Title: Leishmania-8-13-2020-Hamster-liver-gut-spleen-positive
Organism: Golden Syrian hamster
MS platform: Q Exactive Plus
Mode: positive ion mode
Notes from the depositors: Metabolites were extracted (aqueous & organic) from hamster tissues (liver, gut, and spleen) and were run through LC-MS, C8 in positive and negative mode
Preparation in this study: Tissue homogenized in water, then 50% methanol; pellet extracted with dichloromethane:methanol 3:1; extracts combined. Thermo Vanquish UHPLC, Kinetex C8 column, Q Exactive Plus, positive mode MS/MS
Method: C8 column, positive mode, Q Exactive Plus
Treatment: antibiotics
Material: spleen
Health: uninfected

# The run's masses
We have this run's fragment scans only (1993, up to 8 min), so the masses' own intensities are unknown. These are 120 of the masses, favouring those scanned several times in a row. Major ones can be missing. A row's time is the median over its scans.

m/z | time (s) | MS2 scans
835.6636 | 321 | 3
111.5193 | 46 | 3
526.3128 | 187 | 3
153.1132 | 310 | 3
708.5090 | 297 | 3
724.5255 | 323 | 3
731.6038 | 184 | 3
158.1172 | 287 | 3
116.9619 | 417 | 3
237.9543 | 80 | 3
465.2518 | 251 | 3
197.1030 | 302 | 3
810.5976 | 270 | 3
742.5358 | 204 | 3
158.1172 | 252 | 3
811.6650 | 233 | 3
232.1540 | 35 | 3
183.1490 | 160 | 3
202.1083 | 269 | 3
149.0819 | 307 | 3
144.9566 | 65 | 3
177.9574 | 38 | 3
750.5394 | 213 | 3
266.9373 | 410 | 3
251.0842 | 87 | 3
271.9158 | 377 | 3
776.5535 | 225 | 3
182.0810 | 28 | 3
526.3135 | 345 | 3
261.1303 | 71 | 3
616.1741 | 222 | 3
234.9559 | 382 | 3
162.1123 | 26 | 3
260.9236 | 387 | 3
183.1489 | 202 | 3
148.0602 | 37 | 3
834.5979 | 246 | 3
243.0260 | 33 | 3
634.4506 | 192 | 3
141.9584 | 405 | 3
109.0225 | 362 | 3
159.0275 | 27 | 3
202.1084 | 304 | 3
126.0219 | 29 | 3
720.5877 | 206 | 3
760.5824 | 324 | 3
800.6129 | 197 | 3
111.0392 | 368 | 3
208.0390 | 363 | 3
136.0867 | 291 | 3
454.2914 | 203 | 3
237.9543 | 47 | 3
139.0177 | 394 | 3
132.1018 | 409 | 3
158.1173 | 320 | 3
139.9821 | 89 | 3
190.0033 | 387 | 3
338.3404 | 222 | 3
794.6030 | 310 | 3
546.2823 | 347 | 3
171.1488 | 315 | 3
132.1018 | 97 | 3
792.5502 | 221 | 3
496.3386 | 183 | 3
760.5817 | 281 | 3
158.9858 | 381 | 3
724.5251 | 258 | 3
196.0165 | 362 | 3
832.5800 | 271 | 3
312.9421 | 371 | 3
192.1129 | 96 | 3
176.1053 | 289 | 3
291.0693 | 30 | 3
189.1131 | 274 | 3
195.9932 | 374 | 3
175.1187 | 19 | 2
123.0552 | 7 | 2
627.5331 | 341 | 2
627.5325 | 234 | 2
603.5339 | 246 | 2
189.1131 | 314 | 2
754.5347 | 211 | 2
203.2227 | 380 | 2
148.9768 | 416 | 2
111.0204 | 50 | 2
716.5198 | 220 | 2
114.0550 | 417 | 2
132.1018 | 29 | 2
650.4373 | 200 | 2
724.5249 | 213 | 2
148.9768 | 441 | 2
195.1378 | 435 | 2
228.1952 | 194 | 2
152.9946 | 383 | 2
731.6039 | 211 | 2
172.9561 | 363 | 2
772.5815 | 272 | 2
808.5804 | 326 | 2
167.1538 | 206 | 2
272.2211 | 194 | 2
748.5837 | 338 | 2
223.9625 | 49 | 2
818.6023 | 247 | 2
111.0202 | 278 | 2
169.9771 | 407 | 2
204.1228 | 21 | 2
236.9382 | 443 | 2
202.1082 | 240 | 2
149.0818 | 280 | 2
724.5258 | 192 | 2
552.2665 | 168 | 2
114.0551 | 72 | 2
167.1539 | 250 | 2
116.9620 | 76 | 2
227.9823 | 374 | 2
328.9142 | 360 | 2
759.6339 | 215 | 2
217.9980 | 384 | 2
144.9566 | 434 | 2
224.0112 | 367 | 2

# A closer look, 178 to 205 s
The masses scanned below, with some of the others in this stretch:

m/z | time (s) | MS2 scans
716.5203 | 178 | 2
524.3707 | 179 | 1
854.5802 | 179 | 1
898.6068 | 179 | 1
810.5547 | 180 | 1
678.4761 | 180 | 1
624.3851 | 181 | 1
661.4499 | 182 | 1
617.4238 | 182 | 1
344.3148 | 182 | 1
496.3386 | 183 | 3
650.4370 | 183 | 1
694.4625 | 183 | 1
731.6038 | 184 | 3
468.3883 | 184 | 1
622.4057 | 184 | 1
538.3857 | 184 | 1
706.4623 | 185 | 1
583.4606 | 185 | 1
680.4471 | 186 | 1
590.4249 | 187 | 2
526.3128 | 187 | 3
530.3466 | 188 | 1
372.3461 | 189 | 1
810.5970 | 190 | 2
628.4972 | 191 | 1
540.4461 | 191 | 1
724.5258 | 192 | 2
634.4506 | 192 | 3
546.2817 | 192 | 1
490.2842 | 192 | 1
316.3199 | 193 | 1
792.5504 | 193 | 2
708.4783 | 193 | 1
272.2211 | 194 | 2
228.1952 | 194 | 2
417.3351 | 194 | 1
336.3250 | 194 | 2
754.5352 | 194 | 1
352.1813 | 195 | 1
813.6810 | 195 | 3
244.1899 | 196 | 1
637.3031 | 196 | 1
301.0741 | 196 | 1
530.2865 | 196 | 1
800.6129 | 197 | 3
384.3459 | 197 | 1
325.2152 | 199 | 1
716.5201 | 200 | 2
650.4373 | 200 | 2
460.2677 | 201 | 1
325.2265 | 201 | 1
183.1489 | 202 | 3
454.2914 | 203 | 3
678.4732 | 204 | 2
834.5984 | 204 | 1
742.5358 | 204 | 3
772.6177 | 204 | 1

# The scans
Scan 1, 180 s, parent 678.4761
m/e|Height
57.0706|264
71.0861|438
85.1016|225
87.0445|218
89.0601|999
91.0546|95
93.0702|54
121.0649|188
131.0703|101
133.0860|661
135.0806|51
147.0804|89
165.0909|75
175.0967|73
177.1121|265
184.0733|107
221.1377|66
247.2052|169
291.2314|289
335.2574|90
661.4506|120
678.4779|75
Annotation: Tentatively CCCCCCCCCc1ccc(OCCOCCOCCOCCOCCOCCOCCOCCOCCOCCO)cc1 or a related isomer (C35H64O11, [M+NH4]+).
Annotated peaks: 57.0706 C4H9+; 71.0861 C5H11+; 85.1016 C6H13+; 87.0445 C4H7O2+; 89.0601 C4H9O2+; 91.0546 C7H7+; 93.0702 C7H9+; 121.0649 C8H9O+; 131.0703 C6H11O3+; 133.0860 C6H13O3+; 135.0806 C9H11O+; 147.0804 C10H11O+; 165.0909 C10H13O2+; 175.0967 C8H15O4+; 177.1121 C8H17O4+; 247.2052 C17H27O+; 291.2314 C19H31O2+; 335.2574 C21H35O3+; 661.4506 C35H65O11+ (loss of NH3); 678.4779 precursor
Structure candidates for C35H64O11 [M+NH4]+, most likely first: CCCCCCCCCc1ccc(OCCOCCOCCOCCOCCOCCOCCOCCOCCOCCO)cc1: 0.17; CCCCCCC(C)(C)c1ccc(OCCOCCOCCOCCOCCOCCOCCOCCOCCOCCO)cc1: 0.14; CC(C)CC(C)CC(C)c1ccc(OCCOCCOCCOCCOCCOCCOCCOCCOCCOCCO)cc1: 0.06; not listed: 0.63

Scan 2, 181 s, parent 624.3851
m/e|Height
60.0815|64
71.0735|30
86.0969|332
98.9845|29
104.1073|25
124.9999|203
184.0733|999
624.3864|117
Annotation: A weak lead: PC 22:1;O2, C30H58NO10P, [M+H]+.
Annotated peaks: 60.0815 C3H10N+; 86.0969 C5H12N+; 124.9999 C2H6O4P+; 184.0733 C5H15NO4P+; 624.3864 precursor

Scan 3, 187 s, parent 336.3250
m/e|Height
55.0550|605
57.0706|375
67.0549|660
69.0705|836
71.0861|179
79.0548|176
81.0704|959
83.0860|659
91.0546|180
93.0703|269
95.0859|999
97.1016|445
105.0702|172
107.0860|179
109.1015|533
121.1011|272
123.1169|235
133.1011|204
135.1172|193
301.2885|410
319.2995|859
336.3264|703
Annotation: A weak lead: FA 22:2 amide, C22H41NO, [M+H]+.
Annotated peaks: 55.0550 C4H7+; 57.0706 C4H9+; 67.0549 C5H7+; 69.0705 C5H9+; 71.0861 C5H11+; 79.0548 C6H7+; 81.0704 C6H9+; 83.0860 C6H11+; 91.0546 C7H7+; 93.0703 C7H9+; 95.0859 C7H11+; 97.1016 C7H13+; 105.0702 C8H9+; 107.0860 C8H11+; 109.1015 C8H13+; 121.1011 C9H13+; 123.1169 C9H15+; 133.1011 C10H13+; 135.1172 C10H15+; 301.2885 C22H37+ (loss of H2O + NH3); 319.2995 C22H39O+ (loss of NH3); 336.3264 precursor

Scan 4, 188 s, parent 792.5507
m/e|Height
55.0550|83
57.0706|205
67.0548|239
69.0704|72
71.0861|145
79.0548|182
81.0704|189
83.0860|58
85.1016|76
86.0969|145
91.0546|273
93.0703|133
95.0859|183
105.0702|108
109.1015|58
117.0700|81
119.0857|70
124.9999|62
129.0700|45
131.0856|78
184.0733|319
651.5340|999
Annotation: Ion formula probably C45H79NO8P+.
Annotated peaks: 55.0550 C4H7+; 57.0706 C4H9+; 67.0548 C5H7+; 69.0704 C5H9+; 71.0861 C5H11+; 79.0548 C6H7+; 81.0704 C6H9+; 83.0860 C6H11+; 85.1016 C6H13+; 86.0969 C5H12N+; 91.0546 C7H7+; 93.0703 C7H9+; 95.0859 C7H11+; 105.0702 C8H9+; 109.1015 C8H13+; 117.0700 C9H9+; 119.0857 C9H11+; 124.9999 C2H6O4P+; 129.0700 C10H9+; 131.0856 C10H11+; 184.0733 C5H15NO4P+

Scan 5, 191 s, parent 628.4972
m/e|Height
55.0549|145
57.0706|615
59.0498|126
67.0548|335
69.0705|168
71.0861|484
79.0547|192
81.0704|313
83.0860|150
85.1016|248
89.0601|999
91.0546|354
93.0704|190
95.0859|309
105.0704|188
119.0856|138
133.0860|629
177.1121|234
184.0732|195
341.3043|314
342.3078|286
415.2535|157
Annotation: Ion formula probably C32H70NO10+.
Annotated peaks: 55.0549 C4H7+; 57.0706 C4H9+; 59.0498 C3H7O+; 67.0548 C5H7+; 69.0705 C5H9+; 71.0861 C5H11+; 79.0547 C6H7+; 81.0704 C6H9+; 83.0860 C6H11+; 85.1016 C6H13+; 89.0601 C4H9O2+; 91.0546 C7H7+; 93.0704 C7H9+; 95.0859 C7H11+; 105.0704 C8H9+; 119.0856 C9H11+; 133.0860 C6H13O3+; 177.1121 C8H17O4+; 341.3043 C21H41O3+; 415.2535 C18H39O10+
Structure candidates for C32H66O10 [M+NH4]+, most likely first: CCCCCCCCCCCCCCOCCOCCOCCOCCOCCOCCOCCOCCOCCO: 0.44; not listed: 0.56

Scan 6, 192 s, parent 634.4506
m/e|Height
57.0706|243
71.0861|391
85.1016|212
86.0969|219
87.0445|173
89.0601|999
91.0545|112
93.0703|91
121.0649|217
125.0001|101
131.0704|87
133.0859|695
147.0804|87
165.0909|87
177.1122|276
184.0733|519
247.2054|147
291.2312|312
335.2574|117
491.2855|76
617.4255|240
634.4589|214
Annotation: Neutral losses: NH3 to 617.4255. By mass alone: 93.0703 C7H9+, 91.0545 C7H7+, 89.0601 C4H9O2+, 87.0445 C4H7O2+, 86.0969 C5H12N+, 85.1016 C6H13+, 71.0861 C5H11+, 57.0706 C4H9+. No formula scored well. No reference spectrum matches.

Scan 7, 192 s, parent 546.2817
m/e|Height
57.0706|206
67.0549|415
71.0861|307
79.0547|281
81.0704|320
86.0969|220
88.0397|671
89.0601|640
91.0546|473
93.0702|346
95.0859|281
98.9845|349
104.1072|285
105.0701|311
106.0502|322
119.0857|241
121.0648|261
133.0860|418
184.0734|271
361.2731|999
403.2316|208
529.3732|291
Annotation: A weak lead: LPS 20:4, C26H44NO9P, [M+H]+.
Annotated peaks: 57.0706 C4H9+; 67.0549 C5H7+; 71.0861 C5H11+; 79.0547 C6H7+; 81.0704 C6H9+; 86.0969 C5H12N+; 88.0397 C3H6NO2+; 89.0601 C4H9O2+; 91.0546 C7H7+; 93.0702 C7H9+; 95.0859 C7H11+; 98.9845 H4O4P+; 104.1072 C5H14NO+; 105.0701 C8H9+; 106.0502 C3H8NO3+; 119.0857 C9H11+; 121.0648 C8H9O+; 133.0860 C6H13O3+; 184.0734 C5H15NO4P+; 361.2731 C23H37O3+ (loss of C3H8NO6P)

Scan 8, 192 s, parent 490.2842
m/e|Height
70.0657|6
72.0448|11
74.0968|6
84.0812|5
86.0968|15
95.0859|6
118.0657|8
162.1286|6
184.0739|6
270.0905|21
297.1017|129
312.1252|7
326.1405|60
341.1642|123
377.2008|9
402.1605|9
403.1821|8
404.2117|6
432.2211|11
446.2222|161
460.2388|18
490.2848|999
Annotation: Ion C33H36N3O+, likely [M+H]+ of C33H35N3O; structure open.
Annotated peaks: 72.0448 C3H6NO+; 86.0968 C5H12N+; 118.0657 C8H8N+; 297.1017 C20H13N2O+ (loss of C13H23N); 341.1642 C23H21N2O+ (loss of C10H15N); 377.2008 C27H25N2+ (loss of C6H11NO); 403.1821 C28H23N2O+ (loss of C5H13N); 446.2222 C30H28N3O+ (loss of C3H8); 460.2388 C31H30N3O+ (loss of C2H6); 490.2848 precursor

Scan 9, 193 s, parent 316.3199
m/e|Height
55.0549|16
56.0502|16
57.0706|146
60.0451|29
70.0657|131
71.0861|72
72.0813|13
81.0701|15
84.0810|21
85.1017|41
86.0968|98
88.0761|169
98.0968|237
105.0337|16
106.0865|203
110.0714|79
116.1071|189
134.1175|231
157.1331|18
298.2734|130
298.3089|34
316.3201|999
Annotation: The ion is C19H42NO2+.
Annotated peaks: 55.0549 C4H7+; 57.0706 C4H9+; 71.0861 C5H11+; 81.0701 C6H9+; 85.1017 C6H13+; 316.3201 precursor

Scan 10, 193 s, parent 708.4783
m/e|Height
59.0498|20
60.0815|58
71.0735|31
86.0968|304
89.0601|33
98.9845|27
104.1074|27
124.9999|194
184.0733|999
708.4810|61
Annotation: The ion is C36H71NO10P+. Likely class: Glycerophospholipids.
Annotated peaks: 60.0815 C3H10N+; 86.0968 C5H12N+; 124.9999 C2H6O4P+; 184.0733 C5H15NO4P+; 708.4810 precursor

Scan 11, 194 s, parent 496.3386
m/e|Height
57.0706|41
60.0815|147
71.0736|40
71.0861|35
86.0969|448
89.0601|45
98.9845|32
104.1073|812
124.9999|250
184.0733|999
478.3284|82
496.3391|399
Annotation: LPC 16:0, C24H50NO7P, [M+H]+; lysophosphatidylcholine by its class-specific fragments.
Annotated peaks: 57.0706 C4H9+; 60.0815 C3H10N+; 86.0969 C5H12N+; 104.1073 C5H14NO+; 124.9999 C2H6O4P+; 184.0733 C5H15NO4P+; 478.3284 C24H49NO6P+ (loss of H2O); 496.3391 precursor

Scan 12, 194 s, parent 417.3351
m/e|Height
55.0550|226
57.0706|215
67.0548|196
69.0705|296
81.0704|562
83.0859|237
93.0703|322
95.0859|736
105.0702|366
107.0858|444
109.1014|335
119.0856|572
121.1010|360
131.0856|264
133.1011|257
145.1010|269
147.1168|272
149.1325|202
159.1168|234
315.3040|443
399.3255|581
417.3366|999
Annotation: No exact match. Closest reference: 7alpha-Hydroxycholesterol, CC(C)CCCC(C)C1CCC2C3C(O)C=C4CC(O)CCC4(C)C3CCC12C ([M+H-H2O]+ 385.3465), shifted by +31.9898 (+O2). Ion formula C27H45O3+. The formula is firmer than the structure.
Annotated peaks: 55.0550 C4H7+; 57.0706 C4H9+; 67.0548 C5H7+; 69.0705 C5H9+; 81.0704 C6H9+; 83.0859 C6H11+; 93.0703 C7H9+; 95.0859 C7H11+; 105.0702 C8H9+; 107.0858 C8H11+; 109.1014 C8H13+; 119.0856 C9H11+; 121.1010 C9H13+; 131.0856 C10H11+; 133.1011 C10H13+; 145.1010 C11H13+; 147.1168 C11H15+; 149.1325 C11H17+; 159.1168 C12H15+; 399.3255 C27H43O2+ (loss of H2O); 417.3366 precursor

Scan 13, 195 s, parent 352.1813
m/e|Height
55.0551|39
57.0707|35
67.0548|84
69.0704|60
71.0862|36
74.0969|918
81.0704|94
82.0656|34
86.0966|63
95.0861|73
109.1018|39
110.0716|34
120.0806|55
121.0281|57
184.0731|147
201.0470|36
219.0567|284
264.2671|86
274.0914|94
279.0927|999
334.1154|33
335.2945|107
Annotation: By mass alone: 120.0806 C8H10N+, 95.0861 C7H11+, 86.0966 C5H12N+, 81.0704 C6H9+, 74.0969 C4H12N+, 69.0704 C5H9+, 67.0548 C5H7+. Formula candidates: C21H23FN3O+, score 0.09. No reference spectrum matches.

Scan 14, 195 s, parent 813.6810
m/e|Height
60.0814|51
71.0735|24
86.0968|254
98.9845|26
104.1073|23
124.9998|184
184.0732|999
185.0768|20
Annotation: SM 42:2;O2, C47H93N2O6P, [M+H]+; sphingomyelin by its class-specific fragments. Sum composition; the individual chains are not resolved.
Annotated peaks: 60.0814 C3H10N+; 86.0968 C5H12N+; 124.9998 C2H6O4P+; 184.0732 C5H15NO4P+

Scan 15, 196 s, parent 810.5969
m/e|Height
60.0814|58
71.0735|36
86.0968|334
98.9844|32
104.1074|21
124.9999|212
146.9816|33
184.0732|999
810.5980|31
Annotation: Ion C46H85NO8P+, likely [M+H]+ of C46H84NO8P; structure open.
Annotated peaks: 60.0814 C3H10N+; 86.0968 C5H12N+; 124.9999 C2H6O4P+; 184.0732 C5H15NO4P+; 810.5980 precursor

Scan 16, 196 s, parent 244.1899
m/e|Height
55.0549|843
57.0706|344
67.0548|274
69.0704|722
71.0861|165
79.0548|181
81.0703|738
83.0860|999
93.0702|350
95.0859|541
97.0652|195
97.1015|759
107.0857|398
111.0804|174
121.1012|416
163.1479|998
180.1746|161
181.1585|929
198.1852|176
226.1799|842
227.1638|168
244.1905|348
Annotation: The ion is C13H26NO3+.
Annotated peaks: 55.0549 C4H7+ (loss of C9H19NO3); 57.0706 C4H9+ (loss of C9H17NO3); 67.0548 C5H7+ (loss of C8H19NO3); 69.0704 C5H9+ (loss of C8H17NO3); 71.0861 C5H11+ (loss of C8H15NO3); 79.0548 C6H7+; 81.0703 C6H9+ (loss of C7H17NO3); 83.0860 C6H11+ (loss of C7H15NO3); 93.0702 C7H9+; 95.0859 C7H11+ (loss of C6H15NO3); 97.0652 C6H9O+ (loss of C7H17NO2); 97.1015 C7H13+ (loss of C6H13NO3); 107.0857 C8H11+; 111.0804 C7H11O+ (loss of C6H15NO2); 121.1012 C9H13+; 163.1479 C12H19+; 180.1746 C12H22N+ (loss of CH2O2 + H2O); 181.1585 C12H21O+ (loss of CH5NO2); 198.1852 C12H24NO+ (loss of CH2O2); 226.1799 C13H24NO2+ (loss of H2O); 227.1638 C13H23O3+ (loss of NH3); 244.1905 precursor
Structure candidates for C13H25NO3 [M+H]+, most likely first: 13-amino-13-oxotridecanoic acid, NC(=O)CCCCCCCCCCCC(=O)O (in silico): 0.11; not listed: 0.89

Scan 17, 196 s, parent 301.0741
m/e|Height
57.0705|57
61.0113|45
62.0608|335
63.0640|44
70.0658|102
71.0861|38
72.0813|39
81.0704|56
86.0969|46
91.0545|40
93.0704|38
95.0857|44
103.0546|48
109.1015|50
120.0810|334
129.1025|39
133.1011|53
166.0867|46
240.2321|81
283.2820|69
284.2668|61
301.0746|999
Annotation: By mass alone: 133.1011 C10H13+, 120.0810 C8H10N+, 109.1015 C8H13+, 103.0546 C8H7+, 95.0857 C7H11+, 93.0704 C7H9+, 91.0545 C7H7+, 86.0969 C5H12N+, 81.0704 C6H9+, 72.0813 C4H10N+, 71.0861 C5H11+, 70.0658 C4H8N+, 62.0608 C2H8NO+, 57.0705 C4H9+. Formula candidates: C14H13N4O2S+, score 0.24. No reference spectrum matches.

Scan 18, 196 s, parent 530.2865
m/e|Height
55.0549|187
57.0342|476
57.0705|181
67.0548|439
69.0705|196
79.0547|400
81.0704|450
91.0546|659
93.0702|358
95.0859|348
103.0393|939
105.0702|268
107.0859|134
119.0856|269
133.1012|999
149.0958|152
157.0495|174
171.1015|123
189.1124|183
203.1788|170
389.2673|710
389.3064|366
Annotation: Ion formula probably C26H45NO8P+. This scan alone may not settle the call.
Annotated peaks: 55.0549 C4H7+; 57.0342 C3H5O+; 57.0705 C4H9+; 67.0548 C5H7+; 69.0705 C5H9+; 79.0547 C6H7+; 81.0704 C6H9+; 91.0546 C7H7+; 93.0702 C7H9+; 95.0859 C7H11+; 103.0393 C4H7O3+; 105.0702 C8H9+; 107.0859 C8H11+; 119.0856 C9H11+; 133.1012 C10H13+; 149.0958 C10H13O+; 157.0495 C7H9O4+; 171.1015 C9H15O3+; 189.1124 C9H17O4+; 389.3064 C25H41O3+ (loss of CH4NO5P)

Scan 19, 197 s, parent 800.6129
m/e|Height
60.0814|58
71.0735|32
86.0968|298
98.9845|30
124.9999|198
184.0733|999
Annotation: The ion is C45H87NO8P+. Likely class: Glycerophospholipids.
Annotated peaks: 60.0814 C3H10N+; 86.0968 C5H12N+; 124.9999 C2H6O4P+; 184.0733 C5H15NO4P+

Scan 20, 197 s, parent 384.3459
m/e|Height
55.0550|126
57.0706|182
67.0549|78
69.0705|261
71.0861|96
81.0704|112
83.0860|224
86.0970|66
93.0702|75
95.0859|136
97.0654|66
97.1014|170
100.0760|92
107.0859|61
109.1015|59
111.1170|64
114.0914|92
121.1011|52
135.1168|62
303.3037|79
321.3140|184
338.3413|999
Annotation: Ion C23H46NO3+, likely [M+H]+ of C23H45NO3; structure open. Likely class: Fatty Acyls.
Annotated peaks: 55.0550 C4H7+; 57.0706 C4H9+; 67.0549 C5H7+; 69.0705 C5H9+; 71.0861 C5H11+; 81.0704 C6H9+; 83.0860 C6H11+; 86.0970 C5H12N+; 93.0702 C7H9+; 95.0859 C7H11+; 97.0654 C6H9O+; 97.1014 C7H13+; 100.0760 C5H10NO+; 107.0859 C8H11+; 109.1015 C8H13+; 111.1170 C8H15+; 114.0914 C6H12NO+; 121.1011 C9H13+; 135.1168 C10H15+; 338.3413 C22H44NO+ (loss of CH2O2)

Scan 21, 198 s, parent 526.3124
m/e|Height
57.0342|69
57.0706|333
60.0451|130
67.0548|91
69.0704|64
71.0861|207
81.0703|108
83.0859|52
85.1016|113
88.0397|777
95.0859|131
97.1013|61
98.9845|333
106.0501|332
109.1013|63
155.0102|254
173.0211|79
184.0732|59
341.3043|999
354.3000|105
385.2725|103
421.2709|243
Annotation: Lipid LPS 18:0 (C24H48NO9P, [M+H]+); chains and positions are not fixed.
Annotated peaks: 57.0342 C3H5O+; 57.0706 C4H9+; 60.0451 C2H6NO+; 67.0548 C5H7+; 69.0704 C5H9+; 71.0861 C5H11+; 81.0703 C6H9+; 83.0859 C6H11+; 85.1016 C6H13+; 88.0397 C3H6NO2+; 95.0859 C7H11+; 97.1013 C7H13+; 98.9845 H4O4P+; 106.0501 C3H8NO3+; 109.1013 C8H13+; 155.0102 C3H8O5P+; 173.0211 C3H10O6P+; 184.0732 C5H15NO4P+; 341.3043 C21H41O3+ (loss of C3H8NO6P); 354.3000 C21H40NO3+ (loss of C3H9O6P); 385.2725 C18H42O6P+ (loss of C6H7NO3); 421.2709 C21H42O6P+ (loss of C3H7NO3)

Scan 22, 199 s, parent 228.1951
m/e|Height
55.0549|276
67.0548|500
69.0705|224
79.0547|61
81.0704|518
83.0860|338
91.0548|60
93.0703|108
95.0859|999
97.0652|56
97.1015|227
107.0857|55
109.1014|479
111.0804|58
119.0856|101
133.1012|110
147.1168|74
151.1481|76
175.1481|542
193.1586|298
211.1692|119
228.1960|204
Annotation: The ion is C13H26NO2+.
Annotated peaks: 55.0549 C4H7+ (loss of C9H19NO2); 67.0548 C5H7+ (loss of C8H19NO2); 69.0705 C5H9+ (loss of C8H17NO2); 79.0547 C6H7+; 81.0704 C6H9+ (loss of C7H17NO2); 83.0860 C6H11+ (loss of C7H15NO2); 91.0548 C7H7+; 93.0703 C7H9+; 95.0859 C7H11+ (loss of C6H15NO2); 97.0652 C6H9O+ (loss of C7H17NO); 97.1015 C7H13+ (loss of C6H13NO2); 107.0857 C8H11+; 109.1014 C8H13+ (loss of C5H13NO2); 111.0804 C7H11O+ (loss of C6H15NO); 119.0856 C9H11+; 133.1012 C10H13+; 147.1168 C11H15+; 151.1481 C11H19+ (loss of C2H7NO2); 175.1481 C13H19+ (loss of 2 H2O + NH3); 193.1586 C13H21O+ (loss of H2O + NH3); 211.1692 C13H23O2+ (loss of NH3); 228.1960 precursor

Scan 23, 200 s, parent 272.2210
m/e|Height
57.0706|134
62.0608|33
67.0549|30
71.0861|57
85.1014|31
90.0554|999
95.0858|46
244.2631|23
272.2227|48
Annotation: Ion C15H30NO3+, likely [M+H]+ of C15H29NO3; structure open.
Annotated peaks: 57.0706 C4H9+; 71.0861 C5H11+; 90.0554 C3H8NO2+ (loss of C12H22O); 95.0858 C7H11+ (loss of C8H19NO3); 272.2227 precursor

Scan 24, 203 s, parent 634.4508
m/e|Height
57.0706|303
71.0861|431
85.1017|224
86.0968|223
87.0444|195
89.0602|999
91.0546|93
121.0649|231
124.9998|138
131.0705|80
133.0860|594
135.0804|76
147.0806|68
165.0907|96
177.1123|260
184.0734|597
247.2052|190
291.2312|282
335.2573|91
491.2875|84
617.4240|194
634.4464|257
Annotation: By mass alone: 131.0705 C6H11O3+, 91.0546 C7H7+, 89.0602 C4H9O2+, 87.0444 C4H7O2+, 86.0968 C5H12N+, 85.1017 C6H13+, 71.0861 C5H11+, 57.0706 C4H9+. No formula scored well. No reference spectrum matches.

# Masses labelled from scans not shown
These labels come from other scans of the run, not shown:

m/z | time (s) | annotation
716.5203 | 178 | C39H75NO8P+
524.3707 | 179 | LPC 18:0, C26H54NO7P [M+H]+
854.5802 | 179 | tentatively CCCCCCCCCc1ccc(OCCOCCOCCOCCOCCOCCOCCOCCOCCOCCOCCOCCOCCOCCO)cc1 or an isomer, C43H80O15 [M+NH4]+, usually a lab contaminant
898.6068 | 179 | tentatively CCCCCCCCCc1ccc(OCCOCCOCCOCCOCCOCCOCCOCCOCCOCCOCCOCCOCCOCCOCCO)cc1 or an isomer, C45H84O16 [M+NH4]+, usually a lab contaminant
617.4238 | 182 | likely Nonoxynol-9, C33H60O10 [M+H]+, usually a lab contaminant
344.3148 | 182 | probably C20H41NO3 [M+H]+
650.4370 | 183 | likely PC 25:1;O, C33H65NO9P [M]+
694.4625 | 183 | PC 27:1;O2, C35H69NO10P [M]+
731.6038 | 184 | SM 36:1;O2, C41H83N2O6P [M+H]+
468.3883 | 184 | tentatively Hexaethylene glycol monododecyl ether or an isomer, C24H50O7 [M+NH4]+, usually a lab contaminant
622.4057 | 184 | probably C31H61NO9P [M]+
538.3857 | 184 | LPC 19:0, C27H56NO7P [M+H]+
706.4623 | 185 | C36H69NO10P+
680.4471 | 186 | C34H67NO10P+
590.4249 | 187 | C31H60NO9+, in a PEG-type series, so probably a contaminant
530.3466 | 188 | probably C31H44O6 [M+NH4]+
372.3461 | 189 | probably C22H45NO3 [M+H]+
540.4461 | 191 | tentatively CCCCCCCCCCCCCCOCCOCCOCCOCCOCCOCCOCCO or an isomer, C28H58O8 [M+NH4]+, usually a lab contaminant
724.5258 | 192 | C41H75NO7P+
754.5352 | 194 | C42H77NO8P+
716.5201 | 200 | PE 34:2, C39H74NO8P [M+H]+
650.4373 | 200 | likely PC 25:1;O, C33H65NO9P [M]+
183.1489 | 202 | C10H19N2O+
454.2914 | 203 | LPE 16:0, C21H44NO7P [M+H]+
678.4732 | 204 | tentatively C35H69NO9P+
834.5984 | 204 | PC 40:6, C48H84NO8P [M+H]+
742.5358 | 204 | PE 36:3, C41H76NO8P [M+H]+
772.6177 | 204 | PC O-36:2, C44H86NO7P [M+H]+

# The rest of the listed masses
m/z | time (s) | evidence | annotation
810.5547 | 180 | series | probably an ethoxylated polymer, in a series with steps of C2H4O
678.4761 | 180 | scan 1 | tentatively CCCCCCCCCc1ccc(OCCOCCOCCOCCOCCOCCOCCOCCOCCOCCO)cc1 or an isomer, C35H64O11 [M+NH4]+, usually a lab contaminant
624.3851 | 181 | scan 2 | tentatively PC 22:1;O2, C30H58NO10P [M+H]+
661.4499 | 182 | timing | probably [M+H]+ of the molecule that gives 678.4761 (C35H64O11), usually a lab contaminant
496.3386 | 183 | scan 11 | LPC 16:0, C24H50NO7P [M+H]+
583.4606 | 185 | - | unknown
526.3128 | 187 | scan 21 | LPS 18:0, C24H48NO9P [M+H]+
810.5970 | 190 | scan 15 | probably C46H84NO8P [M+H]+
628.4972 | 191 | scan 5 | tentatively C32H70NO10+
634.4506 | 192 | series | probably an ethoxylated polymer, in a series with steps of C2H4O
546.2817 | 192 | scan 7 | tentatively LPS 20:4, C26H44NO9P [M+H]+
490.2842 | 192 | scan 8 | probably C33H35N3O [M+H]+
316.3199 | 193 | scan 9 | C19H42NO2+
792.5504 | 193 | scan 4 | tentatively C45H79NO8P+
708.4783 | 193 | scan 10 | C36H71NO10P+
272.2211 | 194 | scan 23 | probably C15H29NO3 [M+H]+
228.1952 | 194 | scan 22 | C13H26NO2+
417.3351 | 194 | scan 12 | C27H45O3+
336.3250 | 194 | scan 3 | tentatively FA 22:2 amide, C22H41NO [M+H]+, usually a lab contaminant
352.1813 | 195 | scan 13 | unknown
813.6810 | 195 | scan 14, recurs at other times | SM 42:2;O2, C47H93N2O6P [M+H]+ (perhaps background, or a peak's tail)
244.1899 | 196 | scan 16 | C13H26NO3+
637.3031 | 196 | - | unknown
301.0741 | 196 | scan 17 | unknown
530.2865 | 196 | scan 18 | tentatively C26H45NO8P+
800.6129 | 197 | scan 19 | C45H87NO8P+
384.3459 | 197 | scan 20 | probably C23H45NO3 [M+H]+
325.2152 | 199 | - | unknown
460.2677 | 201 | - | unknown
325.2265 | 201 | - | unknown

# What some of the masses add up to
- At 180 s, 2 masses probably come from one molecule, tentatively CCCCCCCCCc1ccc(OCCOCCOCCOCCOCCOCCOCCOCCOCCOCCO)cc1 or an isomer (C35H64O11), usually a lab contaminant: 678.4761 [M+NH4]+ and 661.4499 [M+H]+.